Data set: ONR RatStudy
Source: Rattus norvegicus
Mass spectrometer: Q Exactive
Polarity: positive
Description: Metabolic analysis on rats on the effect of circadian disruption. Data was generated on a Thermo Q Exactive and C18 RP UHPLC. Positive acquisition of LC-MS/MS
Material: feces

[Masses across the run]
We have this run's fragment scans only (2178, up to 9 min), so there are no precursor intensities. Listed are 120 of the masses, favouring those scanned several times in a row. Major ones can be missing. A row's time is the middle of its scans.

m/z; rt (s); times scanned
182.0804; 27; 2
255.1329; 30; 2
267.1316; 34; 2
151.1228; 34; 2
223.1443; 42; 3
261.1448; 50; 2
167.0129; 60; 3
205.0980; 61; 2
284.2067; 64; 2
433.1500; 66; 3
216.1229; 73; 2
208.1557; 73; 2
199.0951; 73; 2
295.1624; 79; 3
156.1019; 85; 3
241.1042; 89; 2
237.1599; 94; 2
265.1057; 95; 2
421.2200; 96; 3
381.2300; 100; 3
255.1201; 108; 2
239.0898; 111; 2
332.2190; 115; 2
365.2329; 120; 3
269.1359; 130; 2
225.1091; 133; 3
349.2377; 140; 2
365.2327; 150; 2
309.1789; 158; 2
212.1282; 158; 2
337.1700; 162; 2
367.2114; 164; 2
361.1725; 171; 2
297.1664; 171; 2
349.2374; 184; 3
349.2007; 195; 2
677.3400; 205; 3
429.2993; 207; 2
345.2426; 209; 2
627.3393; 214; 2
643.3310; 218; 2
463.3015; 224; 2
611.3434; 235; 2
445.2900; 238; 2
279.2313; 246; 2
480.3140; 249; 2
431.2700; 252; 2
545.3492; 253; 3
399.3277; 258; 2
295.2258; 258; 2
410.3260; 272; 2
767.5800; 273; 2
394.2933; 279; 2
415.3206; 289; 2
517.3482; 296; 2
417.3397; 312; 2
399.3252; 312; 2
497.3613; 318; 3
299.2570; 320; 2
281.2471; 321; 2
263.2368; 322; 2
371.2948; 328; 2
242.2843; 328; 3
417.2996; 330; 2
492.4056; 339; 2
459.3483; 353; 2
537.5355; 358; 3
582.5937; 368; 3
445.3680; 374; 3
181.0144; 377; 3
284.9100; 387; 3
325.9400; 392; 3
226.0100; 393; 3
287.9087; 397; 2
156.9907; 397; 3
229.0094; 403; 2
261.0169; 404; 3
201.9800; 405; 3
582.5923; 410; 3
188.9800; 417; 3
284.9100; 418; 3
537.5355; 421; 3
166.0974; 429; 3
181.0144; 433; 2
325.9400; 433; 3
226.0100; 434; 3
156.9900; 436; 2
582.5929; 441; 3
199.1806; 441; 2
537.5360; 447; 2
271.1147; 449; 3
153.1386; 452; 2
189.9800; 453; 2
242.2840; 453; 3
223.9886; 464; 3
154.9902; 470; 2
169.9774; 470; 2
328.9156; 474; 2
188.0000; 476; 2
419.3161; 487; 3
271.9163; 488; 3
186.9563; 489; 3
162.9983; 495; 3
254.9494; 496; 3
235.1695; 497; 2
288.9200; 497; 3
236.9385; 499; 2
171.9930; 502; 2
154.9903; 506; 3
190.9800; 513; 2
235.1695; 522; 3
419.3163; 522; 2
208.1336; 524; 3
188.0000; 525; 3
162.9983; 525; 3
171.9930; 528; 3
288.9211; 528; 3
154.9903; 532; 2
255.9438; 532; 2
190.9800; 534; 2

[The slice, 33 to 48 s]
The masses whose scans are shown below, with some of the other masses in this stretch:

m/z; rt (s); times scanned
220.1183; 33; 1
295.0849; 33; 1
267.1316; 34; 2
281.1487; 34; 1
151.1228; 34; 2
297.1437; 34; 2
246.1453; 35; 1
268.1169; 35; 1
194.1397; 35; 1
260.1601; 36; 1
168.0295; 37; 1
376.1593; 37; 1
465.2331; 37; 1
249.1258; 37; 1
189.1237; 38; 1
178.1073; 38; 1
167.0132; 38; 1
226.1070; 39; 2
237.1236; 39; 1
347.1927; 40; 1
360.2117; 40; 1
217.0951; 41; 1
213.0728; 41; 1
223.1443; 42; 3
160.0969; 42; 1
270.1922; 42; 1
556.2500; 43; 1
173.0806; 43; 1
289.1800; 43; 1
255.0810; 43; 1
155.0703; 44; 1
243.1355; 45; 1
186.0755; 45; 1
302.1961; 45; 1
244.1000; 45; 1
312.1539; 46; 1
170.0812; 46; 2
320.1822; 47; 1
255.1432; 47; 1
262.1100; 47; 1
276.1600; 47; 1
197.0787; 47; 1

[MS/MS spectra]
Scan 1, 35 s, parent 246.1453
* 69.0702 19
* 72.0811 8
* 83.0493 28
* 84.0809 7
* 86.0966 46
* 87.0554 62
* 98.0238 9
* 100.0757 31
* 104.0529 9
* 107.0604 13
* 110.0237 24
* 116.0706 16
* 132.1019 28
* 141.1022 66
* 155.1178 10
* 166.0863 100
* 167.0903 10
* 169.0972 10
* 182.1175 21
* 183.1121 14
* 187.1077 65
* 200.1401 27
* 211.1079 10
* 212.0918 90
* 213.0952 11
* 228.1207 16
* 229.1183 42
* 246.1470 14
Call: Ion C10H20N3O4+, likely [M+H]+ of C10H19N3O4; structure open. Likely class: Carboxylic acids and derivatives.
Assigned peaks: m/z 246.1470 C10H20N3O4+ (precursor); m/z 229.1183 C10H17N2O4+ (NH3 lost); m/z 211.1079 C10H15N2O3+ (H2O + NH3 lost); m/z 200.1401 C9H18N3O2+ (CH2O2 lost); m/z 187.1077 C8H15N2O3+ (C2H5NO lost); m/z 183.1121 C9H15N2O2+ (CH5NO2 lost); m/z 169.0972 C8H13N2O2+ (C2H7NO2 lost); m/z 166.0863 C9H12NO2+; m/z 155.1178 C8H15N2O+ (C2H5NO3 lost); m/z 141.1022 C7H13N2O+ (C3H7NO3 lost); m/z 132.1019 C6H14NO2+ (C4H6N2O2 lost); m/z 116.0706 C5H10NO2+ (C5H10N2O2 lost); m/z 110.0237 C5H4NO2+; m/z 107.0604 C6H7N2+; m/z 100.0757 C5H10NO+ (C5H10N2O3 lost); m/z 98.0238 C4H4NO2+ (C6H16N2O2 lost); m/z 87.0554 C3H7N2O+ (C7H13NO3 lost); m/z 86.0966 C5H12N+ (C5H8N2O4 lost); m/z 84.0809 C5H10N+ (C5H10N2O4 lost); m/z 83.0493 C5H7O+ (C5H13N3O3 lost); m/z 72.0811 C4H10N+ (C6H10N2O4 lost); m/z 69.0702 C5H9+ (C5H11N3O4 lost)
Chance of each structure for C10H19N3O4 [M+H]+: 0.11 Asparaginyl-Isoleucine, CCC(C)C(NC(=O)C(N)CC(N)=O)C(=O)O; 0.05 Asn-Leu, CC(C)CC(NC(=O)C(N)CC(N)=O)C(=O)O; 0.84 not listed

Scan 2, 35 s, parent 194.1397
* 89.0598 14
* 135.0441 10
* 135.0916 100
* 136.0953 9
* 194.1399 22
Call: Ion C9H16N5+, likely [M+H]+ of C9H15N5; structure open.
Assigned peaks: m/z 194.1399 C9H16N5+ (precursor); m/z 135.0916 C8H11N2+ (CH5N3 lost)

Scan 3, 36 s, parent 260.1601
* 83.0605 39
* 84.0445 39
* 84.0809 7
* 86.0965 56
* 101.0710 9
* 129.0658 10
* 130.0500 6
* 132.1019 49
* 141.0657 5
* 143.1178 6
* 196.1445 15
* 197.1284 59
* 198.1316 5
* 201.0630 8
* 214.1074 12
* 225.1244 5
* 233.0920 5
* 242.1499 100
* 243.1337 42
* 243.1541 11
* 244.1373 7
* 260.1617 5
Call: Ion C11H22N3O4+, likely [M+H]+ of C11H21N3O4; structure open. Likely class: Carboxylic acids and derivatives.
Assigned peaks: m/z 260.1617 C11H22N3O4+ (precursor); m/z 243.1337 C11H19N2O4+ (NH3 lost); m/z 242.1499 C11H20N3O3+ (H2O lost); m/z 225.1244 C11H17N2O3+ (H2O + NH3 lost); m/z 214.1074 C10H16NO4+ (CH6N2 lost); m/z 197.1284 C10H17N2O2+ (CH5NO2 lost); m/z 196.1445 C10H18N3O+ (CH2O2 + H2O lost); m/z 143.1178 C7H15N2O+ (C4H7NO3 lost); m/z 141.0657 C6H9N2O2+ (C5H13NO2 lost); m/z 132.1019 C6H14NO2+ (C5H8N2O2 lost); m/z 130.0500 C5H8NO3+ (C6H14N2O lost); m/z 129.0658 C5H9N2O2+ (C6H13NO2 lost); m/z 101.0710 C4H9N2O+ (C7H13NO3 lost); m/z 86.0965 C5H12N+ (C6H10N2O4 lost); m/z 84.0809 C5H10N+ (C6H12N2O4 lost); m/z 84.0445 C4H6NO+ (C7H16N2O3 lost); m/z 83.0605 C4H7N2+ (C7H15NO4 lost)
Chance of each structure for C11H21N3O4 [M+H]+: 0.10 Gln-Ile, CCC(C)C(NC(=O)C(N)CCC(N)=O)C(=O)O; 0.06 Gln-Leu, CC(C)CC(NC(=O)C(N)CCC(N)=O)C(=O)O; 0.84 not listed

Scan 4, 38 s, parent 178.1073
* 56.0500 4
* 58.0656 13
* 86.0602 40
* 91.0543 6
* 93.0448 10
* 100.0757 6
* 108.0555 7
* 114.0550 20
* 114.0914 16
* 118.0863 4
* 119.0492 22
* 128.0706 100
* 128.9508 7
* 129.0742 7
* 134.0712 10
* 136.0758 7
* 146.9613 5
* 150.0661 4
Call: Ion C7H16NO4+, likely [M+H]+ of C7H15NO4; structure open.
Assigned peaks: m/z 128.0706 C6H10NO2+; m/z 118.0863 C5H12NO2+ (C2H4O2 lost); m/z 114.0914 C6H12NO+ (CH2O2 + H2O lost); m/z 114.0550 C5H8NO2+; m/z 100.0757 C5H10NO+ (C2H6O3 lost); m/z 86.0602 C4H8NO+ (C3H8O3 lost); m/z 58.0656 C3H8N+ (C4H8O4 lost); m/z 56.0500 C3H6N+ (C4H10O4 lost)
Chance of each structure for C7H15NO4 [M+H]+: 0.05 6-(aminomethyl)-2-methoxyoxane-3,4-diol, COC1OC(CN)CC(O)C1O; 0.04 5-amino-3-methoxy-6-methyloxane-2,4-diol, COC1C(O)OC(C)C(N)C1O; 0.04 4-amino-3-methoxy-6-methyloxane-2,5-diol, COC1C(O)OC(C)C(O)C1N; 0.87 not listed

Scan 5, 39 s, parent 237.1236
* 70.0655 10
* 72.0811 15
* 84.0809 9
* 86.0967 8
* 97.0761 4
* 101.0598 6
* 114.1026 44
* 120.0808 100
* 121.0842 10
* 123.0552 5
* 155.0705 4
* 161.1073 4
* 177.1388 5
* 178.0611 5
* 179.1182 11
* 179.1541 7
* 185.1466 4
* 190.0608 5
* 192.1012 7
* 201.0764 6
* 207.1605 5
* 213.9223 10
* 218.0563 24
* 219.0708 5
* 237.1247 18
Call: Tentative composition C12H17N2O3+. Another ion of the same compound would help confirm this.
Assigned peaks: m/z 237.1247 C12H17N2O3+ (precursor); m/z 192.1012 C11H14NO2+ (CH3NO lost); m/z 179.1182 C10H15N2O+ (C2H2O2 lost); m/z 161.1073 C10H13N2+ (C2H4O3 lost); m/z 155.0705 C8H11O3+ (C4H6N2 lost); m/z 123.0552 C6H7N2O+ (C6H10O2 lost); m/z 120.0808 C8H10N+ (C4H7NO3 lost); m/z 101.0598 C5H9O2+ (C7H8N2O lost); m/z 97.0761 C5H9N2+ (C7H8O3 lost); m/z 86.0967 C5H12N+ (C7H5NO3 lost); m/z 84.0809 C5H10N+ (C7H7NO3 lost); m/z 72.0811 C4H10N+ (C8H7NO3 lost); m/z 70.0655 C4H8N+ (C8H9NO3 lost)

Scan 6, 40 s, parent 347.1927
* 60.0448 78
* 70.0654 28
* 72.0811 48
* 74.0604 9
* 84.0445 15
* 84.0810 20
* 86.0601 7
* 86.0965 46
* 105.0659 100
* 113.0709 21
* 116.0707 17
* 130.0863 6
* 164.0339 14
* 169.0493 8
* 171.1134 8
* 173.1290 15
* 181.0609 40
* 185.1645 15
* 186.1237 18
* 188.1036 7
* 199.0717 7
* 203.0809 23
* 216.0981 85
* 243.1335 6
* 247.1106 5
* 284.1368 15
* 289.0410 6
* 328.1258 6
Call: Ion C14H27N4O6+, likely [M+H]+ of C14H26N4O6; structure open. Likely class: Carboxylic acids and derivatives.
Assigned peaks: m/z 284.1368 C13H20N2O5+•; m/z 243.1335 C11H19N2O4+ (C3H8N2O2 lost); m/z 216.0981 C8H14N3O4+ (C6H13NO2 lost); m/z 203.0809 C11H11N2O2+; m/z 199.0717 C8H11N2O4+ (C6H16N2O2 lost); m/z 188.1036 C7H14N3O3+ (C7H13NO3 lost); m/z 186.1237 C8H16N3O2+ (C6H11NO4 lost); m/z 185.1645 C10H21N2O+ (C4H6N2O5 lost); m/z 181.0609 C8H9N2O3+; m/z 173.1290 C8H17N2O2+ (C6H10N2O4 lost); m/z 171.1134 C8H15N2O2+ (C6H12N2O4 lost); m/z 169.0493 C8H9O4+ (C6H18N4O2 lost); m/z 164.0339 C8H6NO3+; m/z 130.0863 C6H12NO2+; m/z 116.0707 C5H10NO2+; m/z 113.0709 C5H9N2O+; m/z 105.0659 C3H9N2O2+; m/z 86.0965 C5H12N+; m/z 86.0601 C4H8NO+; m/z 84.0810 C5H10N+; m/z 84.0445 C4H6NO+; m/z 74.0604 C3H8NO+; m/z 72.0811 C4H10N+; m/z 70.0654 C4H8N+; m/z 60.0448 C2H6NO+
Chance of each structure for C14H26N4O6 [M+H]+: 0.05 Ser-Gln-Ile, CCC(C)C(NC(=O)C(CCC(N)=O)NC(=O)C(N)CO)C(=O)O; 0.05 Ser-Gln-Leu, CC(C)CC(NC(=O)C(CCC(N)=O)NC(=O)C(N)CO)C(=O)O; 0.90 not listed

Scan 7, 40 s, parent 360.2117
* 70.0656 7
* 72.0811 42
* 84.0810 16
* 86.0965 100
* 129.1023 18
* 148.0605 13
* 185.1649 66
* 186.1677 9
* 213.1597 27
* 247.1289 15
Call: Ion C16H30N3O6+, likely [M+H]+ of C16H29N3O6; structure open. Likely class: Polypeptides.
Assigned peaks: m/z 247.1289 C10H19N2O5+ (C6H11NO lost); m/z 213.1597 C11H21N2O2+ (C5H9NO4 lost); m/z 185.1649 C10H21N2O+ (C6H9NO5 lost); m/z 148.0605 C5H10NO4+; m/z 129.1023 C6H13N2O+; m/z 86.0965 C5H12N+; m/z 84.0810 C5H10N+; m/z 72.0811 C4H10N+; m/z 70.0656 C4H8N+
Chance of each structure for C16H29N3O6 [M+H]+: 0.06 Val-Ile-Glu, CCC(C)C(NC(=O)C(N)C(C)C)C(=O)NC(CCC(=O)O)C(=O)O; 0.04 Leu-Val-Glu, CC(C)CC(N)C(=O)NC(C(=O)NC(CCC(=O)O)C(=O)O)C(C)C; 0.04 Ile-Val-Glu, CCC(C)C(N)C(=O)NC(C(=O)NC(CCC(=O)O)C(=O)O)C(C)C; 0.86 not listed

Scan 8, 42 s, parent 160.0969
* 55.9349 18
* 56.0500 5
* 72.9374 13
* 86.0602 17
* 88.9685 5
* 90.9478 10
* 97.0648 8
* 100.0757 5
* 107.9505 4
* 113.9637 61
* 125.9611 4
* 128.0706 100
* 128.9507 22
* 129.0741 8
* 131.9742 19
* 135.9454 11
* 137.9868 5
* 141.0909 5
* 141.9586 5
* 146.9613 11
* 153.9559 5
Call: Ion C7H14NO3+, likely [M+H]+ of C7H13NO3; structure open. Much of the strong signal is not assigned to this ion.

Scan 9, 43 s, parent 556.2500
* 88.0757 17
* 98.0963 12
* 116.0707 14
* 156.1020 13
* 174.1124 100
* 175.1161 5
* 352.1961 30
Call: Low-mass fragments fit 116.0707 C5H10NO2+, 98.0963 C6H12N+, 88.0757 C4H10NO+.

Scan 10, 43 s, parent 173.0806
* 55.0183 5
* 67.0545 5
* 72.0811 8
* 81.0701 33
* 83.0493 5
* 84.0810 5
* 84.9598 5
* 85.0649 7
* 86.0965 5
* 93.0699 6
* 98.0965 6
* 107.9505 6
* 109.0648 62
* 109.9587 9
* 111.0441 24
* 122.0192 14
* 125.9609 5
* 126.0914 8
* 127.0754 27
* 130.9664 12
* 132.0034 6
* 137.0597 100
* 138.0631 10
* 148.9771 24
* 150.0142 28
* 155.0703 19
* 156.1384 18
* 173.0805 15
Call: Ion C8H13O4+, likely [M+H]+ of C8H12O4; structure open.
Assigned peaks: m/z 173.0805 C8H13O4+ (precursor); m/z 155.0703 C8H11O3+ (H2O lost); m/z 137.0597 C8H9O2+ (2 H2O lost); m/z 127.0754 C7H11O2+ (CH2O2 lost); m/z 111.0441 C6H7O2+ (C2H6O2 lost); m/z 109.0648 C7H9O+ (CH2O2 + H2O lost); m/z 93.0699 C7H9+ (CH4O4 lost); m/z 85.0649 C5H9O+ (C3H4O3 lost); m/z 83.0493 C5H7O+ (C3H6O3 lost); m/z 81.0701 C6H9+ (C2H4O4 lost); m/z 67.0545 C5H7+ (C3H6O4 lost); m/z 55.0183 C3H3O+ (C5H10O3 lost)

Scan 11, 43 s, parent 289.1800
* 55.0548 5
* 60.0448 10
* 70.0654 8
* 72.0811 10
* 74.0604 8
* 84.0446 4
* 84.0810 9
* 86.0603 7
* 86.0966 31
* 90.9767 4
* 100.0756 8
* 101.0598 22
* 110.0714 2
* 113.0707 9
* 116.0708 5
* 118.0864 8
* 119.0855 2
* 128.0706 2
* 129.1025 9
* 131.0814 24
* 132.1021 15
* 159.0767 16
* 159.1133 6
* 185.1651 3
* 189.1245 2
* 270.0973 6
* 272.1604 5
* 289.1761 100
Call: Low-mass fragments fit 119.0855 C9H11+, 113.0707 C5H9N2O+, 86.0966 C5H12N+, 86.0603 C4H8NO+, 84.0810 C5H10N+, 84.0446 C4H6NO+, 74.0604 C3H8NO+, 72.0811 C4H10N+, 70.0654 C4H8N+, 60.0448 C2H6NO+, 55.0548 C4H7+. Often a marker: 86.0966 (leucine or isoleucine immonium), 84.0810 (lysine or pipecolate immonium), 70.0654 (proline immonium); isomers are possible.

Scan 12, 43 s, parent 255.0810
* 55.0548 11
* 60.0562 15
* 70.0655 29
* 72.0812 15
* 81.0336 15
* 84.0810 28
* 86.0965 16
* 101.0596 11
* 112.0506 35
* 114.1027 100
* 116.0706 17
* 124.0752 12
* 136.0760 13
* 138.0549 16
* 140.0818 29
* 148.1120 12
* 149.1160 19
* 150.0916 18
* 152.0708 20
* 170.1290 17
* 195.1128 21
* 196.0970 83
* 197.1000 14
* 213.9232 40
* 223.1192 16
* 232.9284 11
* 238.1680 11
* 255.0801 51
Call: Low-mass fragments fit 148.1120 C10H14N+, 116.0706 C5H10NO2+, 86.0965 C5H12N+, 84.0810 C5H10N+, 72.0812 C4H10N+, 70.0655 C4H8N+, 55.0548 C4H7+. Often a marker: 86.0965 (leucine or isoleucine immonium), 84.0810 (lysine or pipecolate immonium), 70.0655 (proline immonium); isomers are possible.

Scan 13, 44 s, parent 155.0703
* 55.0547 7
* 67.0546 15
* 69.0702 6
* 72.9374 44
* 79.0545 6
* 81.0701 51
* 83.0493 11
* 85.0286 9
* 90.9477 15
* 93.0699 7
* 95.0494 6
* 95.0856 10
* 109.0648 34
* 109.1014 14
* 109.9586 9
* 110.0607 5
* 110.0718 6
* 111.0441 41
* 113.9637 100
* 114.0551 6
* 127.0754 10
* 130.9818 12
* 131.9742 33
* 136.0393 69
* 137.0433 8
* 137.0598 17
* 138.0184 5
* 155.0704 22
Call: Appears at about the same time as scan 10, and the two masses fit one molecule, C8H12O4, as [M+H]+ there and [M+H-H2O]+ here. The ion is then C8H11O3+.

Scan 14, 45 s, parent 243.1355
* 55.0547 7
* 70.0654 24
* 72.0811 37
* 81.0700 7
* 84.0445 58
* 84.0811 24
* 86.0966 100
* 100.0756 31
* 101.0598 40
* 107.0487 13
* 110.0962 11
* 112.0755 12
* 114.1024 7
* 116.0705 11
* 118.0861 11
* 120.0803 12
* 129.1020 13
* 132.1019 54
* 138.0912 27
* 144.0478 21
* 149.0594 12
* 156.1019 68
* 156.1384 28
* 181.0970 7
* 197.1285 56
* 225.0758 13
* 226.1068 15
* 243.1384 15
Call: Tentative composition C11H19N2O4+. This scan alone may not settle the call.
Assigned peaks: m/z 226.1068 C11H16NO4+ (NH3 lost); m/z 197.1285 C10H17N2O2+ (CH2O2 lost); m/z 181.0970 C9H13N2O2+ (C2H6O2 lost); m/z 156.1384 C9H18NO+ (C2HNO3 lost); m/z 156.1019 C8H14NO2+ (C3H5NO2 lost); m/z 149.0594 C9H9O2+; m/z 138.0912 C8H12NO+ (C3H7NO3 lost); m/z 132.1019 C6H14NO2+ (C5H5NO2 lost); m/z 129.1020 C6H13N2O+ (C5H6O3 lost); m/z 120.0803 C8H10N+ (C3H9NO4 lost); m/z 118.0861 C5H12NO2+ (C6H7NO2 lost); m/z 116.0705 C5H10NO2+ (C6H9NO2 lost); m/z 112.0755 C6H10NO+ (C5H9NO3 lost); m/z 110.0962 C7H12N+ (C4H7NO4 lost); m/z 107.0487 C7H7O+ (C4H12N2O3 lost); m/z 101.0598 C5H9O2+ (C6H10N2O2 lost); m/z 100.0756 C5H10NO+ (C6H9NO3 lost); m/z 86.0966 C5H12N+ (C6H7NO4 lost); m/z 84.0811 C5H10N+ (C6H9NO4 lost); m/z 84.0445 C4H6NO+ (C7H13NO3 lost); m/z 81.0700 C6H9+ (C5H10N2O4 lost); m/z 72.0811 C4H10N+ (C7H9NO4 lost); m/z 70.0654 C4H8N+ (C7H11NO4 lost); m/z 55.0547 C4H7+ (C7H12N2O4 lost)

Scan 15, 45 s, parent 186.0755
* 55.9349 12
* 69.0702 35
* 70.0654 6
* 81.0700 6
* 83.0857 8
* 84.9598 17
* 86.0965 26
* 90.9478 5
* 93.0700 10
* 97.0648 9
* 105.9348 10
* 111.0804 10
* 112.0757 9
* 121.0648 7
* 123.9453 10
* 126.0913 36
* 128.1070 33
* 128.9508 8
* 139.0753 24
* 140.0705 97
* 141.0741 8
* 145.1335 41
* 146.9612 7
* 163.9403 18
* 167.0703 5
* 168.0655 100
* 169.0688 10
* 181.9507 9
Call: Ion C8H12NO4+, likely [M+H]+ of C8H11NO4; structure open.
Assigned peaks: m/z 168.0655 C8H10NO3+ (H2O lost); m/z 140.0705 C7H10NO2+ (CH2O2 lost); m/z 112.0757 C6H10NO+ (C2H2O3 lost); m/z 111.0804 C7H11O+ (CHNO3 lost); m/z 97.0648 C6H9O+ (C2H3NO3 lost); m/z 93.0700 C7H9+ (CH3NO4 lost); m/z 86.0965 C5H12N+ (C3O4 lost); m/z 83.0857 C6H11+ (C2HNO4 lost); m/z 81.0700 C6H9+ (C2H3NO4 lost); m/z 70.0654 C4H8N+ (C4H4O4 lost); m/z 69.0702 C5H9+ (C3H3NO4 lost)

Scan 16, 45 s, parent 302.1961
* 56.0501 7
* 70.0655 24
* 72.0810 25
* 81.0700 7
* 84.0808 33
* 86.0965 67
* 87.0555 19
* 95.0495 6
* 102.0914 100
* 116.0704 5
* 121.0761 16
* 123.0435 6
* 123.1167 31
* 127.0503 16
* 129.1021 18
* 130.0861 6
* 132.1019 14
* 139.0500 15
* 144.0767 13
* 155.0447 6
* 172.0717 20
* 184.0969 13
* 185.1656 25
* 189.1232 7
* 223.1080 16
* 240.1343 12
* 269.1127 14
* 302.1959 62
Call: [M+H]+ of C15H27NO5; best candidate, uncertain: CC1(C)CC(OC(=O)CCC(=O)O)CC(C)(C)N1CCO. This scan alone may not settle the call.
Assigned peaks: m/z 302.1959 C15H28NO5+ (precursor); m/z 240.1343 C13H20O4+•; m/z 184.0969 C9H14NO3+ (C6H14O2 lost); m/z 132.1019 C6H14NO2+ (C9H14O3 lost); m/z 130.0861 C6H12NO2+ (C9H16O3 lost); m/z 123.1167 C9H15+ (C6H13NO5 lost); m/z 123.0435 C7H7O2+; m/z 116.0704 C5H10NO2+ (C10H18O3 lost); m/z 102.0914 C5H12NO+; m/z 95.0495 C6H7O+; m/z 86.0965 C5H12N+; m/z 84.0808 C5H10N+; m/z 81.0700 C6H9+; m/z 72.0810 C4H10N+; m/z 70.0655 C4H8N+; m/z 56.0501 C3H6N+
Chance of each structure for C15H27NO5 [M+H]+: 0.58 CC1(C)CC(OC(=O)CCC(=O)O)CC(C)(C)N1CCO; 0.04 CC1(C)CC(O)CC(C)(C)N1CCOC(=O)CCC(=O)O; 0.03 CCON1C(C)(C)CC(OC(=O)CCC(=O)O)CC1(C)C; 0.03 CC(O)N1C(C)(C)CC(OC(=O)CCC(=O)O)CC1(C)C; 0.32 not listed

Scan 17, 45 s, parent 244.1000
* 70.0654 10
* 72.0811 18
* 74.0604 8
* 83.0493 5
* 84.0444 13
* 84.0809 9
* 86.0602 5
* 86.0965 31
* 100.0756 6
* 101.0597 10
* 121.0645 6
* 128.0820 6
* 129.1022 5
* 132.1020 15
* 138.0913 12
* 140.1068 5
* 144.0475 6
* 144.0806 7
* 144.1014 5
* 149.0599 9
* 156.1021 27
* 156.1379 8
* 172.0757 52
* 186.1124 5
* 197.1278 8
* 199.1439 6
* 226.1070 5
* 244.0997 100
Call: Tentative formulas, best first: C11H18NO3S+ 0.60. If right, neutral C11H17NO3S, [M+H]+. Assuming C11H18NO3S+: peaks explained: 186.1124 C9H16NO3+, 172.0757 C11H10NO+, 156.1379 C9H18NO+, 156.1021 C8H14NO2+, 149.0599 C9H9O2+, 144.1014 C7H14NO2+, 144.0806 C10H10N+, 144.0475 C6H10NOS+, 140.1068 C8H14NO+, 138.0913 C8H12NO+, 132.1020 C6H14NO2+, 121.0645 C8H9O+, 101.0597 C5H9O2+, 100.0756 C5H10NO+, 86.0965 C5H12N+, 86.0602 C4H8NO+, 84.0809 C5H10N+, 84.0444 C4H6NO+, 83.0493 C5H7O+, 74.0604 C3H8NO+, 72.0811 C4H10N+, 70.0654 C4H8N+.

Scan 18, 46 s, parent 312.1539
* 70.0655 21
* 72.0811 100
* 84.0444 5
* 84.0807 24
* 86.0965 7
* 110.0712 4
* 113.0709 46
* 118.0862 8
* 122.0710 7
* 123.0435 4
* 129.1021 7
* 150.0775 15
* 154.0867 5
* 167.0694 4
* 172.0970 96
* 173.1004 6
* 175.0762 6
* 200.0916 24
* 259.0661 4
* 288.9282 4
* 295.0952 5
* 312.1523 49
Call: Ion C14H22N3O5+, likely [M+H]+ of C14H21N3O5; structure open.
Assigned peaks: m/z 312.1523 C14H22N3O5+ (precursor); m/z 200.0916 C9H14NO4+ (C5H8N2O lost); m/z 175.0762 C11H11O2+ (C3H11N3O3 lost); m/z 172.0970 C8H14NO3+ (C6H8N2O2 lost); m/z 167.0694 C9H11O3+ (C5H11N3O2 lost); m/z 154.0867 C8H12NO2+ (C6H10N2O3 lost); m/z 129.1021 C6H13N2O+ (C8H9NO4 lost); m/z 123.0435 C7H7O2+ (C7H15N3O3 lost); m/z 122.0710 C6H8N3+ (C8H14O5 lost); m/z 118.0862 C5H12NO2+ (C9H10N2O3 lost); m/z 113.0709 C5H9N2O+ (C9H13NO4 lost); m/z 110.0712 C5H8N3+; m/z 86.0965 C5H12N+; m/z 84.0807 C5H10N+; m/z 84.0444 C4H6NO+; m/z 72.0811 C4H10N+; m/z 70.0655 C4H8N+

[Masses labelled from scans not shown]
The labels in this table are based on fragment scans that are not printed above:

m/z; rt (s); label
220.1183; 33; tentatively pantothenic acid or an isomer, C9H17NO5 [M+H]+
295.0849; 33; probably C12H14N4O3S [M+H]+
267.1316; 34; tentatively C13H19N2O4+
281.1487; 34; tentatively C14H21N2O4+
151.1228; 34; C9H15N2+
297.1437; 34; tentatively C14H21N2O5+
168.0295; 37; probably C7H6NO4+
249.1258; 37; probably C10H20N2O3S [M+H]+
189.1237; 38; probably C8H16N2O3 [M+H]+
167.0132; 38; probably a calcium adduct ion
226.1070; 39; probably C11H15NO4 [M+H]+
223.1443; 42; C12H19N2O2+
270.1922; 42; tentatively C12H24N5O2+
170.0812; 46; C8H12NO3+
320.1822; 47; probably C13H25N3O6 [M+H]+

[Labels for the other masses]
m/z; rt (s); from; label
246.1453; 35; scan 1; probably C10H19N3O4 [M+H]+
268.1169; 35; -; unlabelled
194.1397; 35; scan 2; probably C9H15N5 [M+H]+
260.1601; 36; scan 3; probably C11H21N3O4 [M+H]+
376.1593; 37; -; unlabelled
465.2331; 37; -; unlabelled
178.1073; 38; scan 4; probably C7H15NO4 [M+H]+
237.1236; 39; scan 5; tentatively C12H17N2O3+
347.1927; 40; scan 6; probably C14H26N4O6 [M+H]+
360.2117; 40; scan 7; probably C16H29N3O6 [M+H]+
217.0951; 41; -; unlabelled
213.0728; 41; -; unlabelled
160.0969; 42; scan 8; probably C7H13NO3 [M+H]+ (the spectrum may be mixed)
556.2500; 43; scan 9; unlabelled
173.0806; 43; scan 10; probably C8H12O4 [M+H]+
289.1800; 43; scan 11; unlabelled
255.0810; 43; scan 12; unlabelled
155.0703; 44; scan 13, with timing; probably [M+H-H2O]+ of the molecule that gives 173.0806 (C8H12O4)
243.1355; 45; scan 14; tentatively C11H19N2O4+
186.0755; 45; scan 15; probably C8H11NO4 [M+H]+
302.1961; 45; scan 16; tentatively CC1(C)CC(OC(=O)CCC(=O)O)CC(C)(C)N1CCO, C15H27NO5 [M+H]+, usually a lab contaminant
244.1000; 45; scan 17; unlabelled
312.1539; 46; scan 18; probably C14H21N3O5 [M+H]+
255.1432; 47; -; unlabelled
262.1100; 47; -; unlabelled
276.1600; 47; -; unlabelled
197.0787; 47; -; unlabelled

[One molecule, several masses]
- At 43 s, 2 masses probably come from one molecule, C8H12O4: 173.0806 [M+H]+ and 155.0703 [M+H-H2O]+.